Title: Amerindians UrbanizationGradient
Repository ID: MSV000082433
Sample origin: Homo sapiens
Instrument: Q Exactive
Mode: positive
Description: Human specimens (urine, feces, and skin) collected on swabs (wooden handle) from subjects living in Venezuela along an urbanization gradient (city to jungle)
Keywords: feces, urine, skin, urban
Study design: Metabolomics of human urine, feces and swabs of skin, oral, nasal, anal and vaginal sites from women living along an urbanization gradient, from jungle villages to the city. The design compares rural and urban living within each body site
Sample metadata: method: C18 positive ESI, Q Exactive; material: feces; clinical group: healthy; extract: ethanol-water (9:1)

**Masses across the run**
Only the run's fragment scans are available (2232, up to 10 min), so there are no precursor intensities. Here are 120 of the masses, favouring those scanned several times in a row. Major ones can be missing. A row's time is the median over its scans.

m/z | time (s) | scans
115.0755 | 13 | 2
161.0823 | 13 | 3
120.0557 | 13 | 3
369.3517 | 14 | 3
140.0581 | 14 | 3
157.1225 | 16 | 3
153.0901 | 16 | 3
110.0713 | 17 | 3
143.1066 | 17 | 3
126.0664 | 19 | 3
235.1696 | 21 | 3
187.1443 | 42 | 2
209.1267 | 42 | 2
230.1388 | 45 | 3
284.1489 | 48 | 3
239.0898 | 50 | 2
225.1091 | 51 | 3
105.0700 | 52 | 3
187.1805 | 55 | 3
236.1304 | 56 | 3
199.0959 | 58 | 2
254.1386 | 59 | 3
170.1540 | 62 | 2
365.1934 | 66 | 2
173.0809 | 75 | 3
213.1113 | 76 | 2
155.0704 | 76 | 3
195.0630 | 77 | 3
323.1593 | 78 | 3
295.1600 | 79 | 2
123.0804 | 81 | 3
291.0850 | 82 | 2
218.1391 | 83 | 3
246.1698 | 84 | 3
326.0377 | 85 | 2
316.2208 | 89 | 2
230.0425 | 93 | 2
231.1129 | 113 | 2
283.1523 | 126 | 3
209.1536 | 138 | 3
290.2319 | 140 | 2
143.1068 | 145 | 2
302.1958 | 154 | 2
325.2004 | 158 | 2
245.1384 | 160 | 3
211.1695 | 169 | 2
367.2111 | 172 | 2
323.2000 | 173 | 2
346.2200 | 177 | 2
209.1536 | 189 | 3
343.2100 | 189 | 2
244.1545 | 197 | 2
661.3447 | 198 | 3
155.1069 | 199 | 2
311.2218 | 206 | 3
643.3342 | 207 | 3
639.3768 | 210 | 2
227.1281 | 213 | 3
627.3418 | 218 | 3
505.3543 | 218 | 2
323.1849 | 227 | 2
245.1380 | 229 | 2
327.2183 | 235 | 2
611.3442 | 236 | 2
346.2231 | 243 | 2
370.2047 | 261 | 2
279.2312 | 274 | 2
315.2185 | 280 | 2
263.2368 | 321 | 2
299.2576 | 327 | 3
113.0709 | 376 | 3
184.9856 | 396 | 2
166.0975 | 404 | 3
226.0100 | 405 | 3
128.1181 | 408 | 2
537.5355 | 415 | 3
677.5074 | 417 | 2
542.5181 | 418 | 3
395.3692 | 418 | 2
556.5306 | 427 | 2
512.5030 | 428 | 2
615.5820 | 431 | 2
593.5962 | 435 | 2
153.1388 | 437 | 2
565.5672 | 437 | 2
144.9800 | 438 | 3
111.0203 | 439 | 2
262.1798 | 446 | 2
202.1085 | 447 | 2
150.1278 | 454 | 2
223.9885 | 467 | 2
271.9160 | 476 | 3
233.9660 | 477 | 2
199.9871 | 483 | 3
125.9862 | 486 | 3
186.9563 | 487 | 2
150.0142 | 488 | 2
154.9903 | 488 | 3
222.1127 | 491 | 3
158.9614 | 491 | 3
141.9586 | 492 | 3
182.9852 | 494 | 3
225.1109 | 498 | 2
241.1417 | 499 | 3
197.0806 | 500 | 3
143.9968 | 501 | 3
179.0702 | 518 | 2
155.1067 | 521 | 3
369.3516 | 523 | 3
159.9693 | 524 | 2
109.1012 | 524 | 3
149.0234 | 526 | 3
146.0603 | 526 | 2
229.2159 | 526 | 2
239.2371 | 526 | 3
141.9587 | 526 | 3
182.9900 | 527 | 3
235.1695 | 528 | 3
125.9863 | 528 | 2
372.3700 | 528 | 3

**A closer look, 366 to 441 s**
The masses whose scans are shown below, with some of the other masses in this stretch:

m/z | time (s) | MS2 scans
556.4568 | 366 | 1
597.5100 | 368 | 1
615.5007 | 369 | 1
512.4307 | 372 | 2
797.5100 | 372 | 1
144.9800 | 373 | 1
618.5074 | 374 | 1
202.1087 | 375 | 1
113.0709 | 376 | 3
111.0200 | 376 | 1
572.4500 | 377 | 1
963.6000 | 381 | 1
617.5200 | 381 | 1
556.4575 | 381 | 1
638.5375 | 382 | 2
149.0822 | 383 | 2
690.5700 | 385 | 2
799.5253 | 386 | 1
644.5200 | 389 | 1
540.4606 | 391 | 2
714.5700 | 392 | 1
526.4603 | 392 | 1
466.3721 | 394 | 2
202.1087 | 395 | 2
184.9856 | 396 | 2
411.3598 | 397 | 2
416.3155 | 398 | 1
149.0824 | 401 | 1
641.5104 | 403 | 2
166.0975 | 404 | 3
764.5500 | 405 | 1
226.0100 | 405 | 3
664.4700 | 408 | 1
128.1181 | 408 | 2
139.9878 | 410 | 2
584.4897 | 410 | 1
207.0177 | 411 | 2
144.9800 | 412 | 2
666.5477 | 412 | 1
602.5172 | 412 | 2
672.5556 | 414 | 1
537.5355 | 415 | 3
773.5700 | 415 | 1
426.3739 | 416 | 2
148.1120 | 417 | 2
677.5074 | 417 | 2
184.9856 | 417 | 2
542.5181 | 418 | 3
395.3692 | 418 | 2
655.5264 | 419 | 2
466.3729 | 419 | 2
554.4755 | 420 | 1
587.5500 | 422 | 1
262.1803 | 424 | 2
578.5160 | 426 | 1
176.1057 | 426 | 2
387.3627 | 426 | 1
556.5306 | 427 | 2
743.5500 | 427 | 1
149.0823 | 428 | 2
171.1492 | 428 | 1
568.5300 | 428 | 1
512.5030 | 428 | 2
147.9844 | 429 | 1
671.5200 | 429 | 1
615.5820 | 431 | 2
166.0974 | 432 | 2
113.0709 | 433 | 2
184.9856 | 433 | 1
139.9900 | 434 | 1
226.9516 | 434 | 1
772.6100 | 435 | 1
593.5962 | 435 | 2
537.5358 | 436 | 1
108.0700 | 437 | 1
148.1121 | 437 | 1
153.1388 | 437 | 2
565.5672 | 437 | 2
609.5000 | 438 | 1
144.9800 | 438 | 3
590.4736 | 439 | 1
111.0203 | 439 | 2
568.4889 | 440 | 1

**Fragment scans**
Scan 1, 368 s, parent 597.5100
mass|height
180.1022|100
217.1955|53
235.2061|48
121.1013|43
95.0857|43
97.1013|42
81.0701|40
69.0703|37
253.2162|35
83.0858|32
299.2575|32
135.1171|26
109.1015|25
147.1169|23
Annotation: Small ions: 147.1169 C11H15+, 135.1171 C10H15+, 109.1015 C8H13+, 97.1013 C7H13+, 95.0857 C7H11+, 83.0858 C6H11+, 81.0701 C6H9+, 69.0703 C5H9+.

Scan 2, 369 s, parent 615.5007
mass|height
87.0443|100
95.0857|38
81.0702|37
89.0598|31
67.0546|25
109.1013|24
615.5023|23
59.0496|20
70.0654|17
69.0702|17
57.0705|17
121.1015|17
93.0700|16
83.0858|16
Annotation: Small ions: 109.1013 C8H13+, 95.0857 C7H11+, 93.0700 C7H9+, 89.0598 C4H9O2+, 87.0443 C4H7O2+, 83.0858 C6H11+, 81.0702 C6H9+, 70.0654 C4H8N+, 69.0702 C5H9+, 67.0546 C5H7+, 59.0496 C3H7O+, 57.0705 C4H9+. Commonly read as 89.0598 (polyethylene glycol unit), 70.0654 (proline immonium), though other structures fit.

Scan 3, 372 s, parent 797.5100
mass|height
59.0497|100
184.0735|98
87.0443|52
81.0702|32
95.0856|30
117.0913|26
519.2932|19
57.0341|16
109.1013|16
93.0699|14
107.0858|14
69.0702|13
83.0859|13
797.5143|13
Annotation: Small ions: 109.1013 C8H13+, 107.0858 C8H11+, 95.0856 C7H11+, 93.0699 C7H9+, 87.0443 C4H7O2+, 83.0859 C6H11+, 81.0702 C6H9+, 69.0702 C5H9+, 59.0497 C3H7O+, 57.0341 C3H5O+.

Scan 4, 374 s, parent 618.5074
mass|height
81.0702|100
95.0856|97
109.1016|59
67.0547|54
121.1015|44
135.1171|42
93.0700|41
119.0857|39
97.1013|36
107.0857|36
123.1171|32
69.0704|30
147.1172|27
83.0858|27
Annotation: Tentative composition C38H68NO5+. (p = 0.56).
Annotated peaks: 67.0547 C5H7+ | 69.0704 C5H9+ | 81.0702 C6H9+ | 83.0858 C6H11+ | 93.0700 C7H9+ | 95.0856 C7H11+ | 97.1013 C7H13+ | 107.0857 C8H11+ | 109.1016 C8H13+ | 119.0857 C9H11+ | 123.1171 C9H15+ | 135.1171 C10H15+ | 147.1172 C11H15+

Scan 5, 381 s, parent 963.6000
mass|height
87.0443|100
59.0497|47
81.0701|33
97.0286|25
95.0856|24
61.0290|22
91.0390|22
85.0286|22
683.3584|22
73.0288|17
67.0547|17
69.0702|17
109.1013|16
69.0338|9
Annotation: Small ions: 109.1013 C8H13+, 95.0856 C7H11+, 91.0390 C3H7O3+, 87.0443 C4H7O2+, 85.0286 C4H5O2+, 81.0701 C6H9+, 73.0288 C3H5O2+, 69.0702 C5H9+, 67.0547 C5H7+, 61.0290 C2H5O2+, 59.0497 C3H7O+.

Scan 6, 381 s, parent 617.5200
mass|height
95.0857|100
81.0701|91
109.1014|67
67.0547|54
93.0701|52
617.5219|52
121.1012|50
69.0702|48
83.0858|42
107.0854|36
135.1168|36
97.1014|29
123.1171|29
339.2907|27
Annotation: Small ions: 135.1168 C10H15+, 123.1171 C9H15+, 109.1014 C8H13+, 107.0854 C8H11+, 97.1014 C7H13+, 95.0857 C7H11+, 93.0701 C7H9+, 83.0858 C6H11+, 81.0701 C6H9+, 69.0702 C5H9+, 67.0547 C5H7+.

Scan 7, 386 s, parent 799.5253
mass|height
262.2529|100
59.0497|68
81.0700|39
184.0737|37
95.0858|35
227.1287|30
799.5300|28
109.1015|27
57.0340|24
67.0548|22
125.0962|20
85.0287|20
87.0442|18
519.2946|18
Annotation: Small ions: 109.1015 C8H13+, 95.0858 C7H11+, 87.0442 C4H7O2+, 85.0287 C4H5O2+, 81.0700 C6H9+, 67.0548 C5H7+, 59.0497 C3H7O+, 57.0340 C3H5O+.

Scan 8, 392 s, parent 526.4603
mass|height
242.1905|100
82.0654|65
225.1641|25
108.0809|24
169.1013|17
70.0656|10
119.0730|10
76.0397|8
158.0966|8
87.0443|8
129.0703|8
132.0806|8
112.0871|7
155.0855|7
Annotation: Ranked ion formulas (unconfirmed): C35H60NO2+, score 0.73. The first would be C35H59NO2 as [M+H]+. Assuming C35H60NO2+: fragments: 242.1905 C17H24N+, 225.1641 C17H21+, 169.1013 C13H13+, 158.0966 C11H12N+, 155.0855 C12H11+, 132.0806 C9H10N+, 129.0703 C10H9+, 108.0809 C7H10N+, 87.0443 C4H7O2+, 82.0654 C5H8N+, 76.0397 C2H6NO2+, 70.0656 C4H8N+.

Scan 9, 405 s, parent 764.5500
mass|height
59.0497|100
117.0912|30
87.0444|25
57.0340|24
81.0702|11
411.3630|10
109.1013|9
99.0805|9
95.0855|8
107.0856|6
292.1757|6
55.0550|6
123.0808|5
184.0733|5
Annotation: Small ions: 109.1013 C8H13+, 107.0856 C8H11+, 95.0855 C7H11+, 87.0444 C4H7O2+, 81.0702 C6H9+, 59.0497 C3H7O+, 57.0340 C3H5O+, 55.0550 C4H7+.

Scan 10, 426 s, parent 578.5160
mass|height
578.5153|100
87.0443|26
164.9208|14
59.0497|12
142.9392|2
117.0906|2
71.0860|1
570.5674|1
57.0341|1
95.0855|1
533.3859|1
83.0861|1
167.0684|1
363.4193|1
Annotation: Tentatively the lipid Cer 34:0;O3 (C34H69NO4, [M+Na]+). This ion alone may not settle the call. (p = 0.59).
Annotated peaks: 57.0341 C3H5O+ | 59.0497 C3H7O+ | 71.0860 C5H11+ | 83.0861 C6H11+ | 87.0443 C4H7O2+ | 95.0855 C7H11+ | 117.0906 C6H13O2+ | 167.0684 C7H12NaO3+ | 578.5153 C34H69NNaO4+ precursor

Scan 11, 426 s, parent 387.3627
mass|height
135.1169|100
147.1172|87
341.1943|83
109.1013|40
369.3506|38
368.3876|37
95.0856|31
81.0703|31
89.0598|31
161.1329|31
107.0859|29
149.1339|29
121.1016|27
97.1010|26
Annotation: [M+H]+ of C27H46O; a weak lead is Cholesterol, CC(C)CCCC(C)C1CCC2C3CC=C4CC(O)CCC4(C)C3CCC12C or something close to it. (p = 0.69). Likely class: Steroids and steroid derivatives.
Structure candidates for C27H46O [M+H]+, most likely first: Cholesterol, CC(C)CCCC(C)C1CCC2C3CC=C4CC(O)CCC4(C)C3CCC12C (0.32) | CCCCCCC(C)C1CCC2C3CC=C4CC(O)CCC4(C)C3CCC12C (0.12) | CC(CCC(C)(C)C)C1CCC2C3CC=C4CC(O)CCC4(C)C3CCC12C (0.10) | CC(C)CCCC(C)C1CCC2C3CC=C4CC(O)CCC4(C)C3CC(C)C12 (0.08) | CCC(CCC(C)C1CCC2C1CCC1C3CCC(O)CC3=CCC12)C(C)C (0.06) | other (0.32)
Annotated peaks: 81.0703 C6H9+ | 95.0856 C7H11+ | 97.1010 C7H13+ | 107.0859 C8H11+ | 109.1013 C8H13+ | 135.1169 C10H15+ | 147.1172 C11H15+ | 161.1329 C12H17+ | 369.3506 C27H45+ (loss of H2O)

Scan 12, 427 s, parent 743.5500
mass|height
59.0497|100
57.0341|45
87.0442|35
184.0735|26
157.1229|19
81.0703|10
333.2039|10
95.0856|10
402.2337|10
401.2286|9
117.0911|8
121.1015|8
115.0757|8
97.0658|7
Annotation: Small ions: 157.1229 C9H17O2+, 97.0658 C6H9O+, 95.0856 C7H11+, 87.0442 C4H7O2+, 81.0703 C6H9+, 59.0497 C3H7O+, 57.0341 C3H5O+.

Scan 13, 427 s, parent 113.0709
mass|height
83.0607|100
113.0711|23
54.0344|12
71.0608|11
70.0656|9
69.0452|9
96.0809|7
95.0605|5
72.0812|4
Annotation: C5H9N2O+; most likely C5H8N2O as [M+H]+. No structure assigned. (p = 0.77).
Annotated peaks: 54.0344 C3H4N+ (loss of C2H5NO) | 69.0452 C3H5N2+ (loss of C2H4O) | 70.0656 C4H8N+ (loss of HNCO) | 71.0608 C3H7N2+ (loss of C2H2O) | 83.0607 C4H7N2+ (loss of CH2O) | 95.0605 C5H7N2+ (loss of H2O) | 113.0711 C5H9N2O+ precursor

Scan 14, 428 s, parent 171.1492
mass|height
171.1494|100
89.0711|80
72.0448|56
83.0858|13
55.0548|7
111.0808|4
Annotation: [M+H]+ of C9H18N2O; a weak lead is 3-Cyclohexyl-1,1-dimethylurea, CN(C)C(=O)NC1CCCCC1 or something close to it. (p = 0.57).
Structure candidates for C9H18N2O [M+H]+, most likely first: 3-Cyclohexyl-1,1-dimethylurea, CN(C)C(=O)NC1CCCCC1 (0.33) | other (0.67)
Annotated peaks: 55.0548 C4H7+ | 72.0448 C3H6NO+ (loss of C6H13N) | 83.0858 C6H11+ (loss of C3H8N2O) | 89.0711 C3H9N2O+ (loss of C6H10) | 111.0808 C7H11O+ (loss of C2H8N2) | 171.1494 C9H19N2O+ precursor

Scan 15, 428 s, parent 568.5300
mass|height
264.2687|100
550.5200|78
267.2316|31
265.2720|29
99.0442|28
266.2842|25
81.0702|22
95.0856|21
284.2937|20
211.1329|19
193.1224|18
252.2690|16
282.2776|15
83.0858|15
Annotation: C35H70NO4+; most likely C35H69NO4 as [M+H]+. No structure assigned. (p = 1.00).
Annotated peaks: 81.0702 C6H9+ | 83.0858 C6H11+ | 95.0856 C7H11+ | 99.0442 C5H7O2+ | 193.1224 C12H17O2+ | 211.1329 C12H19O3+ | 252.2690 C17H34N+ | 264.2687 C18H34N+ | 266.2842 C18H36N+ | 267.2316 C17H31O2+ | 282.2776 C18H36NO+ | 284.2937 C18H38NO+ | 550.5200 C35H68NO3+ (loss of H2O)

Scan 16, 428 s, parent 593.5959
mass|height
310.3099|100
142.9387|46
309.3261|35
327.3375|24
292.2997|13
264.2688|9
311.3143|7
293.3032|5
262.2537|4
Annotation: Likely CCCCCCCCCCCCCCCCCC(=O)NCCNC(=O)CCCCCCCCCCCCCCCCC or a close isomer (C38H76N2O2, [M+H]+). (p = 0.73). Likely class: Fatty Acyls.
Annotated peaks: 262.2537 C18H32N+ | 264.2688 C18H34N+ | 292.2997 C20H38N+ | 309.3261 C20H41N2+ | 310.3099 C20H40NO+ | 327.3375 C20H43N2O+

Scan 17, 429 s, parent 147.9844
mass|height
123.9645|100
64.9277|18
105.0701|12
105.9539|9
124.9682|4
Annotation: Likely inorganic or metal-containing ion. (p = 0.80)

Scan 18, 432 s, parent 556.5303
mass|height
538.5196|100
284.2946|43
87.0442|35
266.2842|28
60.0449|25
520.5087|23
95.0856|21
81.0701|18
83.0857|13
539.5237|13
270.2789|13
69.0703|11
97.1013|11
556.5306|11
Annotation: Elutes with scan 10, and together they fit one molecule, C34H69NO4, as [M+Na]+ there and [M+H]+ here. The ion is then C34H70NO4+.
Annotated peaks: 60.0449 C2H6NO+ | 69.0703 C5H9+ | 81.0701 C6H9+ | 83.0857 C6H11+ | 87.0442 C4H7O2+ | 95.0856 C7H11+ | 97.1013 C7H13+ | 266.2842 C18H36N+ | 270.2789 C17H36NO+ | 284.2946 C18H38NO+ | 520.5087 C34H66NO2+ (loss of 2 H2O) | 538.5196 C34H68NO3+ (loss of H2O) | 556.5306 C34H70NO4+ precursor

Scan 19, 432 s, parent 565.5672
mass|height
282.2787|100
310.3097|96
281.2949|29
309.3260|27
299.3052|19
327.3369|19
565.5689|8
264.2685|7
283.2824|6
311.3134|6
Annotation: Likely N-[2-(hexadecanoylamino)ethyl]octadecanamide, CCCCCCCCCCCCCCCCCC(=O)NCCNC(=O)CCCCCCCCCCCCCCC or a close isomer (C36H72N2O2, [M+H]+). (p = 0.73). Likely class: Fatty Acyls.
Annotated peaks: 264.2685 C18H34N+ | 281.2949 C18H37N2+ | 282.2787 C18H36NO+ | 299.3052 C18H39N2O+ | 309.3260 C20H41N2+ | 310.3097 C20H40NO+ | 327.3369 C20H43N2O+ | 565.5689 C36H73N2O2+ precursor

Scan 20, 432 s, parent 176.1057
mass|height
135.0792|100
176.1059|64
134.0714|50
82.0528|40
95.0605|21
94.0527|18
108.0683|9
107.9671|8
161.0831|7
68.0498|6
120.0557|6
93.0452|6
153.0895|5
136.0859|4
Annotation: Small ions: 68.0498 C4H6N+.

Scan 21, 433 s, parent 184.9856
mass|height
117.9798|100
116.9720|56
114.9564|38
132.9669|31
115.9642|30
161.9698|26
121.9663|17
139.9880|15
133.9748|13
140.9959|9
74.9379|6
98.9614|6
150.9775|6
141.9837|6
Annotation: Likely inorganic or metal-containing ion. (p = 0.80)

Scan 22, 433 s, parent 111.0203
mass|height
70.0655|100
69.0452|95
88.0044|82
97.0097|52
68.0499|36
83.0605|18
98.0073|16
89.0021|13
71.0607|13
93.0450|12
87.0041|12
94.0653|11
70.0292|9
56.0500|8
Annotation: Unknown.

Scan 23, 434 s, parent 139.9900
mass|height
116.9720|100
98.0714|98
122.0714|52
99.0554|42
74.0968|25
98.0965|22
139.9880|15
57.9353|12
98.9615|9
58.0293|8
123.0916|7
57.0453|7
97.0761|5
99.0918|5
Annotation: Not annotated.

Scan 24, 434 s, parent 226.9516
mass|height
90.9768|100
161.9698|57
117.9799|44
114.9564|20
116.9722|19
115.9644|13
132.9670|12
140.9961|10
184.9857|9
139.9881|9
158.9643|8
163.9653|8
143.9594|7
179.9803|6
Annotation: Likely salt cluster ion. (p = 0.80)

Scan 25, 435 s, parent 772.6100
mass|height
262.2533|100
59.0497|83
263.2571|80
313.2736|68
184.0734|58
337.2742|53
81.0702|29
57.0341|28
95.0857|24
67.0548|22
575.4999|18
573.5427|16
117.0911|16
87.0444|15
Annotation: Small ions: 95.0857 C7H11+, 87.0444 C4H7O2+, 81.0702 C6H9+, 67.0548 C5H7+, 59.0497 C3H7O+, 57.0341 C3H5O+.

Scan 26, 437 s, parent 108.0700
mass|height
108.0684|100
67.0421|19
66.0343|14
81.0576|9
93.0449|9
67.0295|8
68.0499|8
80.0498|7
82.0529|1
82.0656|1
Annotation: Small ions: 93.0449 C5H5N2+, 80.0498 C5H6N+, 68.0499 C4H6N+, 67.0295 C3H3N2+, 66.0343 C4H4N+.

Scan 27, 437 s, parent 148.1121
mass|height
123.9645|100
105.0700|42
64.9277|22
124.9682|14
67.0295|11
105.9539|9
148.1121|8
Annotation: The ion is C10H14N+. A better scan would help confirm this. Much of the strong signal is not assigned to this ion.

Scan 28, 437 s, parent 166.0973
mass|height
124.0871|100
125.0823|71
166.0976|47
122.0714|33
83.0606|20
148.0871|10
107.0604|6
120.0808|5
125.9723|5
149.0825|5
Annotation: C8H12N3O+; most likely C8H11N3O as [M+H]+. No structure assigned. (p = 0.88).
Structure candidates for C8H11N3O [M+H]+, most likely first: N-(2,5-dimethylpyrimidin-4-yl)acetamide, CC(=O)Nc1nc(C)ncc1C (in silico) (0.09) | CC(=O)Nc1cnc(C)nc1C (in silico) (0.04) | CC(=O)Nc1nc(C)cnc1C (in silico) (0.04) | other (0.83)
Annotated peaks: 83.0606 C4H7N2+ (loss of C4H5NO) | 107.0604 C6H7N2+ (loss of C2H5NO) | 122.0714 C6H8N3+ (loss of C2H4O) | 124.0871 C6H10N3+ (loss of C2H2O) | 148.0871 C8H10N3+ (loss of H2O) | 166.0976 C8H12N3O+ precursor

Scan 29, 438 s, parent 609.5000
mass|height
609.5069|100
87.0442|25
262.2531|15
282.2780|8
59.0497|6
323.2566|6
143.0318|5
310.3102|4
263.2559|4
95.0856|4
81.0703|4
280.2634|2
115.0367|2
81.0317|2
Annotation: Small ions: 95.0856 C7H11+, 87.0442 C4H7O2+, 81.0703 C6H9+, 59.0497 C3H7O+.

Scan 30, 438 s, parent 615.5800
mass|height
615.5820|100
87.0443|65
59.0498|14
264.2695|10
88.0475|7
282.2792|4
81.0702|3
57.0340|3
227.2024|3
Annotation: Comes out with scan 16, and together they fit one molecule, C38H76N2O2, as [M+H]+ there and [M+Na]+ here. Likely CCCCCCCCCCCCCCCCCC(=O)NCCNC(=O)CCCCCCCCCCCCCCCCC or a close isomer (C38H76N2O2, [M+Na]+). (p = 0.70). Likely class: Fatty Acyls. This ion alone may not settle the call.
Annotated peaks: 57.0340 C3H5O+ | 59.0498 C3H7O+ | 81.0702 C6H9+ | 87.0443 C4H7O2+ | 227.2024 C14H27O2+ | 264.2695 C18H34N+ | 282.2792 C18H36NO+ | 615.5820 C38H76N2NaO2+ precursor

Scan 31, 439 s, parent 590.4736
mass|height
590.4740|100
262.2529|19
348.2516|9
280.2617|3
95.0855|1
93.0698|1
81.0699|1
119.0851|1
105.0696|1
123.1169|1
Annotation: C34H65NNaO5+; most likely C34H65NO5 as [M+Na]+. No structure assigned. (p = 0.89). Likely class: Carboxylic acids and derivatives. This ion alone may not settle the call.
Annotated peaks: 81.0699 C6H9+ | 93.0698 C7H9+ | 95.0855 C7H11+ | 105.0696 C8H9+ | 119.0851 C9H11+ | 123.1169 C9H15+ | 262.2529 C18H32N+ | 280.2617 C16H35NNaO+ | 348.2516 C19H35NNaO3+ | 590.4740 C34H65NNaO5+ precursor

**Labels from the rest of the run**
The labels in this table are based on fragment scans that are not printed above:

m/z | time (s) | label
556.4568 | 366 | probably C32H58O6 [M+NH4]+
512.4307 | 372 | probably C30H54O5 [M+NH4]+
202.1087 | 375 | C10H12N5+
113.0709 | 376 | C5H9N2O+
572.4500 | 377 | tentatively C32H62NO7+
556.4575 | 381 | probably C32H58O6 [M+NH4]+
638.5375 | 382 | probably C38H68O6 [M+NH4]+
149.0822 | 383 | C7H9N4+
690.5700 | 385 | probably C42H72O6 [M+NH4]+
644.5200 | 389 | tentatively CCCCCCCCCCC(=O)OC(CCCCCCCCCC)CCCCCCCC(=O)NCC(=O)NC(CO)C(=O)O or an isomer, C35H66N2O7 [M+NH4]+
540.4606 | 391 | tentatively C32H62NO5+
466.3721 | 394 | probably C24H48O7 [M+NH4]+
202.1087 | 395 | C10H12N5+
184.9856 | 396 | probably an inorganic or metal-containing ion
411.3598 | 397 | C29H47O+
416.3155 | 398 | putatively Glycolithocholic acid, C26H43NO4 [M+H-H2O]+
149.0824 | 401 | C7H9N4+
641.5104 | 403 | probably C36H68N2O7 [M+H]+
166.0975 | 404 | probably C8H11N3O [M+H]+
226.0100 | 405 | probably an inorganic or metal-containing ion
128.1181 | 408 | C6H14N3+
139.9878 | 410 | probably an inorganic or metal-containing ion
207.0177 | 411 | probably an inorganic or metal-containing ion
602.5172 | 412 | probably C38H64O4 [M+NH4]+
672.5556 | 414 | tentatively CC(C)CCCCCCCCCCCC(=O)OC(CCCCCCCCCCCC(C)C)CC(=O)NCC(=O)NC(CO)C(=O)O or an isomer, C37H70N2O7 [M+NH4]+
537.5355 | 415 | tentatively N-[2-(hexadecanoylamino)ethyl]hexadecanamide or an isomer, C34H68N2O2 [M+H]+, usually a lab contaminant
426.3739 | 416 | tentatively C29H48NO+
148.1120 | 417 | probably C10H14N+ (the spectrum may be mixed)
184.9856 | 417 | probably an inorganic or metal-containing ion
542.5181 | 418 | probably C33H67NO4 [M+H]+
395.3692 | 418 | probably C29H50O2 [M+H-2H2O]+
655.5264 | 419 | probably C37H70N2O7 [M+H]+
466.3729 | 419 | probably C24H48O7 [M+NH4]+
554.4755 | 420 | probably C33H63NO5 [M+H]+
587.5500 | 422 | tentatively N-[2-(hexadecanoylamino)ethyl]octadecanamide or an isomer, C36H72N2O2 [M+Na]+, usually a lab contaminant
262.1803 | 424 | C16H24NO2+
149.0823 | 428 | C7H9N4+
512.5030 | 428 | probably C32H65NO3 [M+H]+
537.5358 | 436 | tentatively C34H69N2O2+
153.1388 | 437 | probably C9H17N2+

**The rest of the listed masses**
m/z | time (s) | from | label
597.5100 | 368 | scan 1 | unlabelled
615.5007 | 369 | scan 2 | unlabelled
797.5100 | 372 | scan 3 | unlabelled
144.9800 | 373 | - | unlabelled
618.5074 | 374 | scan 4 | tentatively C38H68NO5+
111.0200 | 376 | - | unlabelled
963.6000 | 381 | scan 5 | unlabelled
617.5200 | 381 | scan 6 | unlabelled
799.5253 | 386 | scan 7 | unlabelled
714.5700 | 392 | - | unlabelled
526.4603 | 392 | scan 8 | unlabelled
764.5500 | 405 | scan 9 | unlabelled
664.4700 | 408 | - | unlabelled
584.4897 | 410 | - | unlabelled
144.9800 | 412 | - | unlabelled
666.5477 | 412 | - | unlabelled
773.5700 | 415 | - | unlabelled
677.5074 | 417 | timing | probably [M+Na]+ of the molecule that gives 672.5556 (C37H70N2O7)
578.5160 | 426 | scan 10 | tentatively Cer 34:0;O3, C34H69NO4 [M+Na]+
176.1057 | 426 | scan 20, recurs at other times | unlabelled (perhaps background, or a peak's tail)
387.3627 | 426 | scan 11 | tentatively Cholesterol or an isomer, C27H46O [M+H]+
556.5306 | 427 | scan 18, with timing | probably [M+H]+ of the molecule that gives 578.5160 (tentatively Cer 34:0;O3)
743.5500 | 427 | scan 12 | unlabelled
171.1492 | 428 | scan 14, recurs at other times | tentatively 3-Cyclohexyl-1,1-dimethylurea or an isomer, C9H18N2O [M+H]+ (perhaps background, or a peak's tail)
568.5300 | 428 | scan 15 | probably C35H69NO4 [M+H]+
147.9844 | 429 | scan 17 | probably an inorganic or metal-containing ion
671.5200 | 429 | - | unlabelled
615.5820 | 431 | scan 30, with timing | probably [M+Na]+ of the molecule that gives 593.5962 (C38H76N2O2), usually a lab contaminant
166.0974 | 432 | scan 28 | probably C8H11N3O [M+H]+
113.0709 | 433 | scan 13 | probably C5H8N2O [M+H]+
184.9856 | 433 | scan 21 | probably an inorganic or metal-containing ion
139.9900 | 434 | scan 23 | unlabelled
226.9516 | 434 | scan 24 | probably a salt cluster ion
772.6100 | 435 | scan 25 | unlabelled
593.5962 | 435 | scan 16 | likely CCCCCCCCCCCCCCCCCC(=O)NCCNC(=O)CCCCCCCCCCCCCCCCC or an isomer, C38H76N2O2 [M+H]+, usually a lab contaminant
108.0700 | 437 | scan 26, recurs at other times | unlabelled (perhaps background, or a peak's tail)
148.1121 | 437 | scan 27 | probably C10H14N+ (the spectrum may be mixed)
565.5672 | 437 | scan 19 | likely N-[2-(hexadecanoylamino)ethyl]octadecanamide or an isomer, C36H72N2O2 [M+H]+, usually a lab contaminant
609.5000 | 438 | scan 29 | unlabelled
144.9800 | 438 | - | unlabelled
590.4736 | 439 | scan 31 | probably C34H65NO5 [M+Na]+
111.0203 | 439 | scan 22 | unlabelled
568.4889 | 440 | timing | probably [M+H]+ of the molecule that gives 590.4736 (C34H65NO5)

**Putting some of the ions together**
- At 414 s, 2 masses probably come from one molecule, tentatively CC(C)CCCCCCCCCCCC(=O)OC(CCCCCCCCCCCC(C)C)CC(=O)NCC(=O)NC(CO)C(=O)O or an isomer (C37H70N2O7): 672.5556 [M+NH4]+ and 677.5074 [M+Na]+.
- At 426 s, 2 masses probably come from one molecule, tentatively Cer 34:0;O3 (C34H69NO4): 578.5160 [M+Na]+ and 556.5306 [M+H]+.
- At 435 s, 2 masses probably come from one molecule, likely CCCCCCCCCCCCCCCCCC(=O)NCCNC(=O)CCCCCCCCCCCCCCCCC or an isomer (C38H76N2O2), usually a lab contaminant: 593.5962 [M+H]+ and 615.5820 [M+Na]+.
- At 439 s, 2 masses probably come from one molecule, C34H65NO5: 590.4736 [M+Na]+ and 568.4889 [M+H]+.